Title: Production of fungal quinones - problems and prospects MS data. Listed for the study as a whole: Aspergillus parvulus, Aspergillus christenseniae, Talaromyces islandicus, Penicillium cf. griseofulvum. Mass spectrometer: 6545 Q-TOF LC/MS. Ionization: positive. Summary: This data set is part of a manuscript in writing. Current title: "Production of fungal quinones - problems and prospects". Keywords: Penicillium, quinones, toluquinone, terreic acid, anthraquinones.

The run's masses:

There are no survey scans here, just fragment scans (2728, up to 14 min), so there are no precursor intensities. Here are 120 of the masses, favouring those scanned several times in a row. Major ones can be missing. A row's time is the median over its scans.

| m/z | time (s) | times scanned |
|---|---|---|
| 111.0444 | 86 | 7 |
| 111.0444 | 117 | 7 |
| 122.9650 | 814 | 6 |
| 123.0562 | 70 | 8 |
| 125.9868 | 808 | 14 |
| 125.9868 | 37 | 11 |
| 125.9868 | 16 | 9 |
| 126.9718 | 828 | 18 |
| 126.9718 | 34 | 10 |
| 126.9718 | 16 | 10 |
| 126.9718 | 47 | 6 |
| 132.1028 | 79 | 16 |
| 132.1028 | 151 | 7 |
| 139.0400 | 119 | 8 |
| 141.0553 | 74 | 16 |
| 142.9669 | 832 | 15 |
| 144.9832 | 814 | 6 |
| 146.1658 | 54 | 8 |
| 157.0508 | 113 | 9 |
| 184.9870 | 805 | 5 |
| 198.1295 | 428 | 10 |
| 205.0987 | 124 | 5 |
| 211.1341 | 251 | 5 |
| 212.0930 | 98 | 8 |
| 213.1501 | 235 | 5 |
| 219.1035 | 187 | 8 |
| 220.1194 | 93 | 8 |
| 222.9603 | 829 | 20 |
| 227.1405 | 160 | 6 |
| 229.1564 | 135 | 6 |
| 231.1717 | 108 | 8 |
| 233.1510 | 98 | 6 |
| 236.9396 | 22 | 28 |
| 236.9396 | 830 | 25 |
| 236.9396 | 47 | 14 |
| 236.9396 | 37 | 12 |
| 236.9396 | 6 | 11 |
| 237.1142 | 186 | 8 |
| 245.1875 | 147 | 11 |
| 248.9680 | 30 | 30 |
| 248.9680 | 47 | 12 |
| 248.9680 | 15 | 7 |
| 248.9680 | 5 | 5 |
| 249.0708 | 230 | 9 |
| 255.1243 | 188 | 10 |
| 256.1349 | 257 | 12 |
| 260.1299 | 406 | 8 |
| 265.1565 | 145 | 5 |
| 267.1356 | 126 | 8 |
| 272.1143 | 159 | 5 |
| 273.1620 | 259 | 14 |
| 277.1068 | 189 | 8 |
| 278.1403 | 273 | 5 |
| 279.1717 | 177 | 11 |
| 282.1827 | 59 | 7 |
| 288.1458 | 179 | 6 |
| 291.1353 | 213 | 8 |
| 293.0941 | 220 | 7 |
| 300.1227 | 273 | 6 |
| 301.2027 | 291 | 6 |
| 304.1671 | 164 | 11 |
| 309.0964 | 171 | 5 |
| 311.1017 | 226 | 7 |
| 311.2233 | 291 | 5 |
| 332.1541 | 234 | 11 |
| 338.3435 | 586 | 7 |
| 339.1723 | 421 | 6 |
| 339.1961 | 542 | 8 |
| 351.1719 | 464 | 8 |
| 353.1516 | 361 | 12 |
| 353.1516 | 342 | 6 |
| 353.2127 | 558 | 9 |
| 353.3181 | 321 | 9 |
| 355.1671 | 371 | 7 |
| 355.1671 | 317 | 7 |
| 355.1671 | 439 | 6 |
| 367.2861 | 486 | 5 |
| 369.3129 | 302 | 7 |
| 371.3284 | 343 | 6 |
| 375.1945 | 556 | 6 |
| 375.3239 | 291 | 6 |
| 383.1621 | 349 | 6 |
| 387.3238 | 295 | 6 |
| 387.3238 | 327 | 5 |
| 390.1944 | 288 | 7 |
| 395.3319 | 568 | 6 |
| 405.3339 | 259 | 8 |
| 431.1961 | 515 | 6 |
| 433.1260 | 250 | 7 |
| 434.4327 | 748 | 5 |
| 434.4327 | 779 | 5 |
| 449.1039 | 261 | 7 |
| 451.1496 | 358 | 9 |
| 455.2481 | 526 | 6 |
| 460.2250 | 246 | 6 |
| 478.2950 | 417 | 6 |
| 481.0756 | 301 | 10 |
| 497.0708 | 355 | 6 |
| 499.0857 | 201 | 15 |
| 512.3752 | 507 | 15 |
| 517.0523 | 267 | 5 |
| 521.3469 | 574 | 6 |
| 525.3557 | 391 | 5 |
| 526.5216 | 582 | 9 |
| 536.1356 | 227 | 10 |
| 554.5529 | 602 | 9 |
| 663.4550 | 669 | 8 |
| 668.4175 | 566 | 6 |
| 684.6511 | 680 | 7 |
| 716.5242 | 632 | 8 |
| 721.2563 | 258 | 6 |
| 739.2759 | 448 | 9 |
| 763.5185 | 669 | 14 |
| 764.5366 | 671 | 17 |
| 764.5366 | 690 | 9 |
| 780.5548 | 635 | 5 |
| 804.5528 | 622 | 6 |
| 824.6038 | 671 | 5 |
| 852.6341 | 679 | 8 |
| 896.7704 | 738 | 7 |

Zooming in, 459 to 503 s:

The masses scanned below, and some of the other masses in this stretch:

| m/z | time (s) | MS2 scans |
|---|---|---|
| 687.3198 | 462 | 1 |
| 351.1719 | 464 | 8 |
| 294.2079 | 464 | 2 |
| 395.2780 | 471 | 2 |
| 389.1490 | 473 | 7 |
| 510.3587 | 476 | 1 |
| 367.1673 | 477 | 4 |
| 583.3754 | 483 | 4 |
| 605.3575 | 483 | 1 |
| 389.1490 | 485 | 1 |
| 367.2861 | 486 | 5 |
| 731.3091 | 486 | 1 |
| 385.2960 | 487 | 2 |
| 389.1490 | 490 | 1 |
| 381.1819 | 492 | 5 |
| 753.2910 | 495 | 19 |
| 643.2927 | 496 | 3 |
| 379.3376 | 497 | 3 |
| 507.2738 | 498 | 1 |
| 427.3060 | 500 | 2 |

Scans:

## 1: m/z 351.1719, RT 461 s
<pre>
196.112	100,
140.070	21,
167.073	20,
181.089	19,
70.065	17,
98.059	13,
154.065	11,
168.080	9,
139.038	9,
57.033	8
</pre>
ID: Ion C21H23N2O3+, likely [M+H]+ of C21H22N2O3; structure open.
Fragment ions: 57.033 C3H5O+; 70.065 C4H8N+; 98.059 C5H8NO+; 139.038 C7H7O3+; 140.070 C7H10NO2+; 154.065 C11H8N+; 167.073 C12H9N+•; 168.080 C12H10N+; 181.089 C13H11N+•; 196.112 C14H14N+

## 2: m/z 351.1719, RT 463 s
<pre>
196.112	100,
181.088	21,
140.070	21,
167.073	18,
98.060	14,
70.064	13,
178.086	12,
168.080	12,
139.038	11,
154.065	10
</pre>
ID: Ion C21H23N2O3+, likely [M+H]+ of C21H22N2O3; structure open.
Fragment ions: 70.064 C4H8N+; 98.060 C5H8NO+; 139.038 C7H7O3+; 140.070 C7H10NO2+; 154.065 C11H8N+; 167.073 C12H9N+•; 168.080 C12H10N+; 178.086 C10H12NO2+; 181.088 C13H11N+•; 196.112 C14H14N+

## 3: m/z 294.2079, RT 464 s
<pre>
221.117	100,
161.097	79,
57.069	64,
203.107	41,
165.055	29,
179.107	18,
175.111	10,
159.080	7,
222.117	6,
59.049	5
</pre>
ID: Composition C17H28NO3+; not identified further.
Fragment ions: 57.069 C4H9+; 59.049 C3H7O+; 159.080 C11H11O+; 161.097 C11H13O+; 165.055 C9H9O3+; 175.111 C12H15O+; 179.107 C11H15O2+; 221.117 C13H17O3+ loss of C4H11N

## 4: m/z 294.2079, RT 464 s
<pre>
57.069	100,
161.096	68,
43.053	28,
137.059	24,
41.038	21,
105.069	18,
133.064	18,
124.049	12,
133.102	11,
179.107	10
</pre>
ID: Composition C17H28NO3+; not identified further.
Fragment ions: 41.038 C3H5+; 43.053 C3H7+; 57.069 C4H9+; 105.069 C8H9+; 133.064 C9H9O+; 133.102 C10H13+; 137.059 C8H9O2+; 161.096 C11H13O+; 179.107 C11H15O2+

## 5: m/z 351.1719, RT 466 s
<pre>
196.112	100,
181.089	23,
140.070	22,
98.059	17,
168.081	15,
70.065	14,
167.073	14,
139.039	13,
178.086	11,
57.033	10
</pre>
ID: Ion C21H23N2O3+, likely [M+H]+ of C21H22N2O3; structure open.
Fragment ions: 57.033 C3H5O+; 70.065 C4H8N+; 98.059 C5H8NO+; 139.039 C7H7O3+; 140.070 C7H10NO2+; 167.073 C12H9N+•; 168.081 C12H10N+; 178.086 C10H12NO2+; 181.089 C13H11N+•; 196.112 C14H14N+

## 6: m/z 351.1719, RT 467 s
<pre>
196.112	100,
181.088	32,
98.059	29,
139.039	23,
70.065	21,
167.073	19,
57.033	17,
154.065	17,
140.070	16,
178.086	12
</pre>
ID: Ion C21H23N2O3+, likely [M+H]+ of C21H22N2O3; structure open.
Fragment ions: 57.033 C3H5O+; 70.065 C4H8N+; 98.059 C5H8NO+; 139.039 C7H7O3+; 140.070 C7H10NO2+; 154.065 C11H8N+; 167.073 C12H9N+•; 178.086 C10H12NO2+; 181.088 C13H11N+•; 196.112 C14H14N+

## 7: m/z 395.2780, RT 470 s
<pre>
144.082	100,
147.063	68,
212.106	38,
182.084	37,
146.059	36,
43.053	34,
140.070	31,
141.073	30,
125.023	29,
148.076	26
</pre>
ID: Low-mass fragments fit 125.023 C6H5O3+. No confident formula. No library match.

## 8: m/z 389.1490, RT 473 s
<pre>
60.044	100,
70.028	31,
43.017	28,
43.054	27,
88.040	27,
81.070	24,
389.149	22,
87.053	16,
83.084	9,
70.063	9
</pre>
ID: Ion C21H22N2NaO4+, likely [M+Na]+ of C21H22N2O4; structure open. Another ion of the same compound would help confirm this.
Fragment ions: 43.017 C2H3O+; 43.054 C3H7+; 60.044 C2H6NO+; 70.028 C3H4NO+; 81.070 C6H9+; 88.040 C3H6NO2+; 389.149 C21H22N2NaO4+ (precursor)

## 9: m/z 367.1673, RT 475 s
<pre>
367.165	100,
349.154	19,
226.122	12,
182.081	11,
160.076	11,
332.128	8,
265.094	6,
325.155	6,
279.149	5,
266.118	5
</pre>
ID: Ion C21H23N2O4+, likely [M+H]+ of C21H22N2O4; structure open.
Fragment ions: 160.076 C10H10NO+; 182.081 C9H12NO3+; 226.122 C15H16NO+; 266.118 C17H16NO2+; 279.149 C18H19N2O+ loss of C3H4O3; 325.155 C19H21N2O3+ loss of C2H2O; 332.128 C21H18NO3+ loss of H2O + NH3; 349.154 C21H21N2O3+ loss of H2O; 367.165 C21H23N2O4+ (precursor)
Candidates for C21H22N2O4 [M+H]+, with the chance of each: 11% Speradine a, CC(=O)C1=C(O)C2C3C4C(=O)N(C)c5cccc(c54)CC3C(C)(C)N2C1=O; 89% something else

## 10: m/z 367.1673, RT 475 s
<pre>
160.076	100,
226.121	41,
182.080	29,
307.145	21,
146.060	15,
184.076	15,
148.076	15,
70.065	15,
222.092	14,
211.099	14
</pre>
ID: Ion C21H23N2O4+, likely [M+H]+ of C21H22N2O4; structure open.
Fragment ions: 70.065 C4H8N+; 146.060 C9H8NO+; 148.076 C9H10NO+; 160.076 C10H10NO+; 182.080 C9H12NO3+; 211.099 C14H13NO+•; 222.092 C15H12NO+; 226.121 C15H16NO+; 307.145 C19H19N2O2+ loss of C2H4O2
Candidates for C21H22N2O4 [M+H]+, with the chance of each: 32% Speradine a, CC(=O)C1=C(O)C2C3C4C(=O)N(C)c5cccc(c54)CC3C(C)(C)N2C1=O; 6% CC(=O)C1=CN2CCC34c5cccc(O)c5N(C(C)=O)C3C(C=O)C1CC24 (in silico); 62% something else

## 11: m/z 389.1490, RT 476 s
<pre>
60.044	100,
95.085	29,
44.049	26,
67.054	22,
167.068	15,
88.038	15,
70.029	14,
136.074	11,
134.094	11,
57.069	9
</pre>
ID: Ion C21H22N2NaO4+, likely [M+Na]+ of C21H22N2O4; structure open. Another ion of the same compound would help confirm this.
Fragment ions: 44.049 C2H6N+; 57.069 C4H9+; 60.044 C2H6NO+; 67.054 C5H7+; 70.029 C3H4NO+; 88.038 C3H6NO2+; 95.085 C7H11+; 134.094 C7H13NNa+; 136.074 C6H11NNaO+; 167.068 C7H12NaO3+

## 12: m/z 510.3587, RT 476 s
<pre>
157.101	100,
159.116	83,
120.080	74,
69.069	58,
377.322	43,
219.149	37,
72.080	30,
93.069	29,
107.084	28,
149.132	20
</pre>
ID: Ion C32H48NO4+, likely [M+H]+ of C32H47NO4; structure open. A better scan would help confirm this.
Fragment ions: 69.069 C5H9+; 72.080 C4H10N+; 93.069 C7H9+; 120.080 C8H10N+; 149.132 C11H17+; 157.101 C12H13+; 159.116 C12H15+

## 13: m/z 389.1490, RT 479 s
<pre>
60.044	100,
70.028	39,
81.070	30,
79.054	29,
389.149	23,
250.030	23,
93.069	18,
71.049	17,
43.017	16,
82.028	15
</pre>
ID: Composition C21H22N2NaO4+; not identified further. Another ion of the same compound would help confirm this.
Fragment ions: 60.044 C2H6NO+; 70.028 C3H4NO+; 71.049 C4H7O+; 79.054 C6H7+; 81.070 C6H9+; 82.028 C4H4NO+; 93.069 C7H9+; 389.149 C21H22N2NaO4+ (precursor)

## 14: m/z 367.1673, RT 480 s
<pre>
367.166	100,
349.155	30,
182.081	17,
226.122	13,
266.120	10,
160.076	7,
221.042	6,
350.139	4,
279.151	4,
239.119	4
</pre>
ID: Composition C21H23N2O4+; not identified further.
Fragment ions: 160.076 C10H10NO+; 182.081 C9H12NO3+; 226.122 C15H16NO+; 349.155 C21H21N2O3+ loss of H2O; 350.139 C21H20NO4+ loss of NH3; 367.166 C21H23N2O4+ (precursor)

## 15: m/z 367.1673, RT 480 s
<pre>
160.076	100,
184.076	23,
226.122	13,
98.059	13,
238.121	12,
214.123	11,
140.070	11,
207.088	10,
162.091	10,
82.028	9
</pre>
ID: Ion C21H23N2O4+, likely [M+H]+ of C21H22N2O4; structure open.
Fragment ions: 82.028 C4H4NO+; 98.059 C5H8NO+; 140.070 C7H10NO2+; 160.076 C10H10NO+; 162.091 C10H12NO+; 184.076 C12H10NO+; 207.088 C11H13NO3+•; 214.123 C14H16NO+; 226.122 C15H16NO+; 238.121 C16H16NO+

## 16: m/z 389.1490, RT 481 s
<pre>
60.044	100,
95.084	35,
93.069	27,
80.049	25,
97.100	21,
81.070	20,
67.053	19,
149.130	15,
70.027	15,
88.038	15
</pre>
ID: Ion C21H22N2NaO4+, likely [M+Na]+ of C21H22N2O4; structure open. Another ion of the same compound would help confirm this.
Fragment ions: 60.044 C2H6NO+; 67.053 C5H7+; 80.049 C5H6N+; 81.070 C6H9+; 93.069 C7H9+; 95.084 C7H11+

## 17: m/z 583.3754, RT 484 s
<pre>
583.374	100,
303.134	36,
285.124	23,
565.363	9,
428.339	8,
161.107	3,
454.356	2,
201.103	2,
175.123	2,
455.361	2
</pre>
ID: Low-mass fragments fit 161.107 C10H13N2+. Tentative formulas, best first: C34H51N2O6+, score 0.49. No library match.

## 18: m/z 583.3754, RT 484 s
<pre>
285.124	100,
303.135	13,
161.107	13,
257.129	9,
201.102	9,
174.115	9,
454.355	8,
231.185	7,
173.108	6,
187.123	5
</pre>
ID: Low-mass fragments fit 161.107 C10H13N2+. Tentative formulas, best first: C32H52N2NaO6+, score 0.09. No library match.

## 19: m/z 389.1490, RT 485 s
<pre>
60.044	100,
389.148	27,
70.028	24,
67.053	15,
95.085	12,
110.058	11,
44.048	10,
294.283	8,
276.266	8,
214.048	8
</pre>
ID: Tentative composition C21H22N2NaO4+. Another ion of the same compound would help confirm this.
Fragment ions: 60.044 C2H6NO+; 67.053 C5H7+; 70.028 C3H4NO+; 95.085 C7H11+; 214.048 C10H9NNaO3+; 389.148 C21H22N2NaO4+ (precursor)

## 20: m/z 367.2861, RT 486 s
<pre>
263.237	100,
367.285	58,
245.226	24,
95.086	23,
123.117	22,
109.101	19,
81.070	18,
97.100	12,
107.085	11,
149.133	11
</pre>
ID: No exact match. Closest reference: bempedoic acid, CC(C)(CCCCCC(O)CCCCCC(C)(C)C(=O)O)C(=O)O ([M+H-2H2O]+ 309.2424), shifted by +58.0419 (+C3H6O). Ion formula C22H39O4+. Treat the relationship as a lead only.
Fragment ions: 81.070 C6H9+; 95.086 C7H11+; 97.100 C7H13+; 107.085 C8H11+; 109.101 C8H13+; 123.117 C9H15+; 149.133 C11H17+; 245.226 C18H29+; 263.237 C18H31O+; 367.285 C22H39O4+ (precursor)

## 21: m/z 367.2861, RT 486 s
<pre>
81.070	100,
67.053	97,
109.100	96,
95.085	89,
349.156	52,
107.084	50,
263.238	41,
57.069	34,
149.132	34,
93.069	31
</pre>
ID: Ion C22H39O4+, likely [M+H]+ of C22H38O4; structure open.
Fragment ions: 57.069 C4H9+; 67.053 C5H7+; 81.070 C6H9+; 93.069 C7H9+; 95.085 C7H11+; 109.100 C8H13+; 149.132 C11H17+

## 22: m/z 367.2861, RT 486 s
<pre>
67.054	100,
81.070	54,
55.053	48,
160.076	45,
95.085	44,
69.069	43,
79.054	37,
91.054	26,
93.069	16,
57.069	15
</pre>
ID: Ion C22H39O4+, likely [M+H]+ of C22H38O4; structure open.
Fragment ions: 55.053 C4H7+; 57.069 C4H9+; 67.054 C5H7+; 69.069 C5H9+; 79.054 C6H7+; 81.070 C6H9+; 91.054 C7H7+; 93.069 C7H9+; 95.085 C7H11+

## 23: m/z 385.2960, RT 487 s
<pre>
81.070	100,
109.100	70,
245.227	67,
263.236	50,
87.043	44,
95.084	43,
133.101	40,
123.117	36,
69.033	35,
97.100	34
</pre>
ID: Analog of MG 18:2; mass difference +30.0106, +CH2O. Likely C22H40O5, observed as [M+H]+. Treat the relationship as a lead only.
Fragment ions: 81.070 C6H9+; 97.100 C7H13+; 109.100 C8H13+; 123.117 C9H15+; 133.101 C10H13+; 263.236 C18H31O+

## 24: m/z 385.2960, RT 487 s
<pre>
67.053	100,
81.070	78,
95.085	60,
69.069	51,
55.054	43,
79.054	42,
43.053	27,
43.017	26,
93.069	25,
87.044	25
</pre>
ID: Tentative composition C22H41O5+. Another ion of the same compound would help confirm this.
Fragment ions: 43.017 C2H3O+; 55.054 C4H7+; 67.053 C5H7+; 69.069 C5H9+; 79.054 C6H7+; 81.070 C6H9+; 87.044 C4H7O2+; 93.069 C7H9+; 95.085 C7H11+

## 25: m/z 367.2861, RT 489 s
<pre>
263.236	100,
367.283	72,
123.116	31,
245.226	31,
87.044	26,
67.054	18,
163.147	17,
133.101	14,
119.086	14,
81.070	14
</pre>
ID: Elutes with scan 23, and the two masses fit one molecule, C22H40O5, as [M+H]+ there and [M+H-H2O]+ here. From this scan alone: Tentatively the lipid FA 18:2 ester of 2-hydroxybutyric acid (C22H38O4, [M+H]+).
Fragment ions: 67.054 C5H7+; 81.070 C6H9+; 87.044 C4H7O2+; 119.086 C9H11+; 123.116 C9H15+; 133.101 C10H13+; 163.147 C12H19+; 245.226 C18H29+; 263.236 C18H31O+; 367.283 C22H39O4+ (precursor)

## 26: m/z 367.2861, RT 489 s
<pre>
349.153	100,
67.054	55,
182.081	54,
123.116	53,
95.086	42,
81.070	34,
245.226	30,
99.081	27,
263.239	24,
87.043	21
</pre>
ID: Comes out with scan 23, and the two masses fit one molecule, C22H40O5, as [M+H]+ there and [M+H-H2O]+ here. The ion is then C22H39O4+.
Fragment ions: 67.054 C5H7+; 81.070 C6H9+; 87.043 C4H7O2+; 95.086 C7H11+; 99.081 C6H11O+; 123.116 C9H15+; 245.226 C18H29+

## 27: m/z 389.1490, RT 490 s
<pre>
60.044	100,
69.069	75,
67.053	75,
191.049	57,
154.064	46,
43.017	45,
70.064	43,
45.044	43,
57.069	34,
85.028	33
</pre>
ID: Tentative composition C21H22N2NaO4+. Another ion of the same compound would help confirm this.
Fragment ions: 57.069 C4H9+; 60.044 C2H6NO+; 67.053 C5H7+; 69.069 C5H9+; 85.028 C4H5O2+; 154.064 C11H8N+

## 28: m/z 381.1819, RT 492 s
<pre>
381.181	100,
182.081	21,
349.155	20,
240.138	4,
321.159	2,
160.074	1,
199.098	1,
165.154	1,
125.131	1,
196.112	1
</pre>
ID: Ion C22H25N2O4+, likely [M+H]+ of C22H24N2O4; structure open.
Fragment ions: 160.074 C10H10NO+; 182.081 C9H12NO3+; 240.138 C16H18NO+; 321.159 C20H21N2O2+ loss of C2H4O2; 349.155 C21H21N2O3+ loss of CH4O; 381.181 C22H25N2O4+ (precursor)

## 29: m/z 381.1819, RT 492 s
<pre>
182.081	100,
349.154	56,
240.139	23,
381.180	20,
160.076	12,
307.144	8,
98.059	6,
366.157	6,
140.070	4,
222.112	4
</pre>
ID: Ion C22H25N2O4+, likely [M+H]+ of C22H24N2O4; structure open.
Fragment ions: 98.059 C5H8NO+; 140.070 C7H10NO2+; 160.076 C10H10NO+; 182.081 C9H12NO3+; 240.139 C16H18NO+; 307.144 C19H19N2O2+ loss of C3H6O2; 349.154 C21H21N2O3+ loss of CH4O; 381.180 C22H25N2O4+ (precursor)

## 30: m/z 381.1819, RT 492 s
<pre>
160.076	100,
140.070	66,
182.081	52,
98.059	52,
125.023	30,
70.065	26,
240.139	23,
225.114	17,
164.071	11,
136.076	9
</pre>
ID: Ion C22H25N2O4+, likely [M+H]+ of C22H24N2O4; structure open.
Fragment ions: 70.065 C4H8N+; 98.059 C5H8NO+; 125.023 C6H5O3+; 136.076 C8H10NO+; 140.070 C7H10NO2+; 160.076 C10H10NO+; 164.071 C9H10NO2+; 182.081 C9H12NO3+; 225.114 C15H15NO+•; 240.139 C16H18NO+

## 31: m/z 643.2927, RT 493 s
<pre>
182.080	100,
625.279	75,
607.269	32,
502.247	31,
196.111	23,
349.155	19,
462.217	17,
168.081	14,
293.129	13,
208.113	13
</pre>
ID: Losses from the precursor: H2O to 625.279. Tentative formulas, best first: C30H47N2O11S+, score 0.38; C39H39N4O5+, score 0.15. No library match.

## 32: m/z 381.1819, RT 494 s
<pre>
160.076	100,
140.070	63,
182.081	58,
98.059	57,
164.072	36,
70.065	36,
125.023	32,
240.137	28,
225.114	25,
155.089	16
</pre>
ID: Ion C22H25N2O4+, likely [M+H]+ of C22H24N2O4; structure open.
Fragment ions: 70.065 C4H8N+; 98.059 C5H8NO+; 125.023 C6H5O3+; 140.070 C7H10NO2+; 160.076 C10H10NO+; 182.081 C9H12NO3+; 225.114 C15H15NO+•; 240.137 C16H18NO+

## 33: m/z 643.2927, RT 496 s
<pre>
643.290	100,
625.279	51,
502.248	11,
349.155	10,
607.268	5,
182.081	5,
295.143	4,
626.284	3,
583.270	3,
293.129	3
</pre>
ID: Losses from the precursor: H2O to 625.279, 2 H2O to 607.268. Tentative formulas, best first: C30H47N2O11S+, score 0.17. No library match.

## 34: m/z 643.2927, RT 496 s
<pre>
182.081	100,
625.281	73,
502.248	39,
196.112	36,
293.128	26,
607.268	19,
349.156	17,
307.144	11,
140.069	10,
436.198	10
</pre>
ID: Losses from the precursor: 2 H2O to 607.268. Tentative formulas, best first: C30H47N2O11S+, score 0.41; C39H39N4O5+, score 0.17. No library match.

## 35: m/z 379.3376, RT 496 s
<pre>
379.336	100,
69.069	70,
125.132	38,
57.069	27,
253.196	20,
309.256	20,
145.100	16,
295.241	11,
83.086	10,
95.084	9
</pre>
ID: [M+H-H2O]+ of C28H44O; best candidate, uncertain: Ergosterol, CC(C)C(C)C=CC(C)C1CCC2C3=CC=C4CC(O)CCC4(C)C3CCC21C. Class: Steroids and steroid derivatives.
Fragment ions: 57.069 C4H9+; 69.069 C5H9+; 83.086 C6H11+; 125.132 C9H17+; 145.100 C11H13+; 253.196 C19H25+; 295.241 C22H31+ loss of C6H12; 309.256 C23H33+ loss of C5H10; 379.336 C28H43+ (precursor)
Candidates for C28H44O [M+H-H2O]+, with the chance of each: 70% Ergosterol, CC(C)C(C)C=CC(C)C1CCC2C3=CC=C4CC(O)CCC4(C)C3CCC21C; 30% something else

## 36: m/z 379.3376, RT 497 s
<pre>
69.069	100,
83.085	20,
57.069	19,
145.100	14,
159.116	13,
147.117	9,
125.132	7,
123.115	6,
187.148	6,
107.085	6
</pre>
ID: Composition C28H43+; not identified further. Class: Steroids and steroid derivatives.
Fragment ions: 57.069 C4H9+; 69.069 C5H9+; 83.085 C6H11+; 107.085 C8H11+; 125.132 C9H17+; 145.100 C11H13+; 147.117 C11H15+; 159.116 C12H15+; 187.148 C14H19+
Candidates, with the chance of each: 26% Ergosterol, CC(C)C(C)C=CC(C)C1CCC2C3=CC=C4CC(O)CCC4(C)C3CCC21C as [M+H-H2O]+; 8% CC(C)C(C)C=CC(C)C1CCC2C3C(O)C=C4CC(O)CCC4(C)C3CCC12C as [M+H-2H2O]+; 4% CC1=C(C=CC2=CCCC3(C)C2CCC3C(C)C=CC(C)C(C)C)CC(O)CC1 as [M+H-H2O]+; 3% ergosta-7,22-diene-3beta,6beta-diol, CC(C)C(C)C=CC(C)C1CCC2C3=CC(O)C4CC(O)CCC4(C)C3CCC21C as [M+H-2H2O]+; 59% something else

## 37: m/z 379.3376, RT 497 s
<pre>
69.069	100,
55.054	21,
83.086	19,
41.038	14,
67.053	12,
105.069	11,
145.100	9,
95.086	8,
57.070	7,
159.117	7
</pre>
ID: Composition C28H43+; not identified further. Class: Steroids and steroid derivatives. A better scan would help confirm this.
Fragment ions: 41.038 C3H5+; 55.054 C4H7+; 57.070 C4H9+; 67.053 C5H7+; 69.069 C5H9+; 83.086 C6H11+; 95.086 C7H11+; 105.069 C8H9+; 145.100 C11H13+; 159.117 C12H15+
Candidates, with the chance of each: 23% Ergosterol, CC(C)C(C)C=CC(C)C1CCC2C3=CC=C4CC(O)CCC4(C)C3CCC21C as [M+H-H2O]+; 7% CC(C)C(C)C=CC(C)C1CCC2C3C(O)C=C4CC(O)CCC4(C)C3CCC12C as [M+H-2H2O]+; 4% CC1=C(C=CC2=CCCC3(C)C2CCC3C(C)C=CC(C)C(C)C)CC(O)CC1 as [M+H-H2O]+; 3% ergosta-7,22-diene-3beta,6beta-diol, CC(C)C(C)C=CC(C)C1CCC2C3=CC(O)C4CC(O)CCC4(C)C3CCC21C as [M+H-2H2O]+; 63% something else

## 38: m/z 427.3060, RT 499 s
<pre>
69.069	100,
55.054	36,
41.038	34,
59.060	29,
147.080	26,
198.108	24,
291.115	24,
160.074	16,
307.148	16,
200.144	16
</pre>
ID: Low-mass fragments fit 69.069 C5H9+, 59.060 C2H7N2+, 55.054 C4H7+, 41.038 C3H5+. No confident formula. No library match.

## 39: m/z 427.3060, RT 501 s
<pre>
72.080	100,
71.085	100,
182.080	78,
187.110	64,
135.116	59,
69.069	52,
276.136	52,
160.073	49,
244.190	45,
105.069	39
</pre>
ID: Low-mass fragments fit 135.116 C10H15+, 105.069 C8H9+, 72.080 C4H10N+, 71.085 C5H11+, 69.069 C5H9+. No confident formula. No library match.

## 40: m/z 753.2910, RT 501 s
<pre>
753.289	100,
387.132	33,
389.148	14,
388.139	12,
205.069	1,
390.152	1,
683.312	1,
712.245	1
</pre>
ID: Tentative formulas, best first: C39H49N2O9S2+, score 0.28. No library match.

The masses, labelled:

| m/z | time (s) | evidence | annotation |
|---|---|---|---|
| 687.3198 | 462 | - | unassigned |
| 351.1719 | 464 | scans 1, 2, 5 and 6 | probably C21H22N2O3 [M+H]+ |
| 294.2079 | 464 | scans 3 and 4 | C17H28NO3+ |
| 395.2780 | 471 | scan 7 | unassigned |
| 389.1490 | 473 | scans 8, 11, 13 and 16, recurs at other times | probably C21H22N2O4 [M+Na]+ (perhaps background, or a peak's tail) |
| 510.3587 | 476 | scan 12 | probably C32H47NO4 [M+H]+ |
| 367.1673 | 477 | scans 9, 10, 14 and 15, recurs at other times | probably C21H22N2O4 [M+H]+ (perhaps background, or a peak's tail) |
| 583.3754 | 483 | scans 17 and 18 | unassigned |
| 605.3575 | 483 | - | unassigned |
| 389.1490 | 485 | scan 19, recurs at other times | tentatively C21H22N2NaO4+ (perhaps background, or a peak's tail) |
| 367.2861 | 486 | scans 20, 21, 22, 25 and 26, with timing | tentatively FA 18:2 ester of 2-hydroxybutyric acid, C22H38O4 [M+H]+, though it may just be [M+H-H2O]+ of the molecule that gives 385.2960 (C22H40O5) |
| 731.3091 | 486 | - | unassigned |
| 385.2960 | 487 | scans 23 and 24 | probably C22H40O5 [M+H]+ |
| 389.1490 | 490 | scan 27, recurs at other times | tentatively C21H22N2NaO4+ (perhaps background, or a peak's tail) |
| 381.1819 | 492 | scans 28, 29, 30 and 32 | probably C22H24N2O4 [M+H]+ |
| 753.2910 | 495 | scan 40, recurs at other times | unassigned (perhaps background, or a peak's tail) |
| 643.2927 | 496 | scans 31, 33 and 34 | unassigned |
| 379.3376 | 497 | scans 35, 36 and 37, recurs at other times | tentatively Ergosterol, C28H44O [M+H-H2O]+ (perhaps background, or a peak's tail) |
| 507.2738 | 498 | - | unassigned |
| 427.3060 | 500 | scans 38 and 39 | unassigned |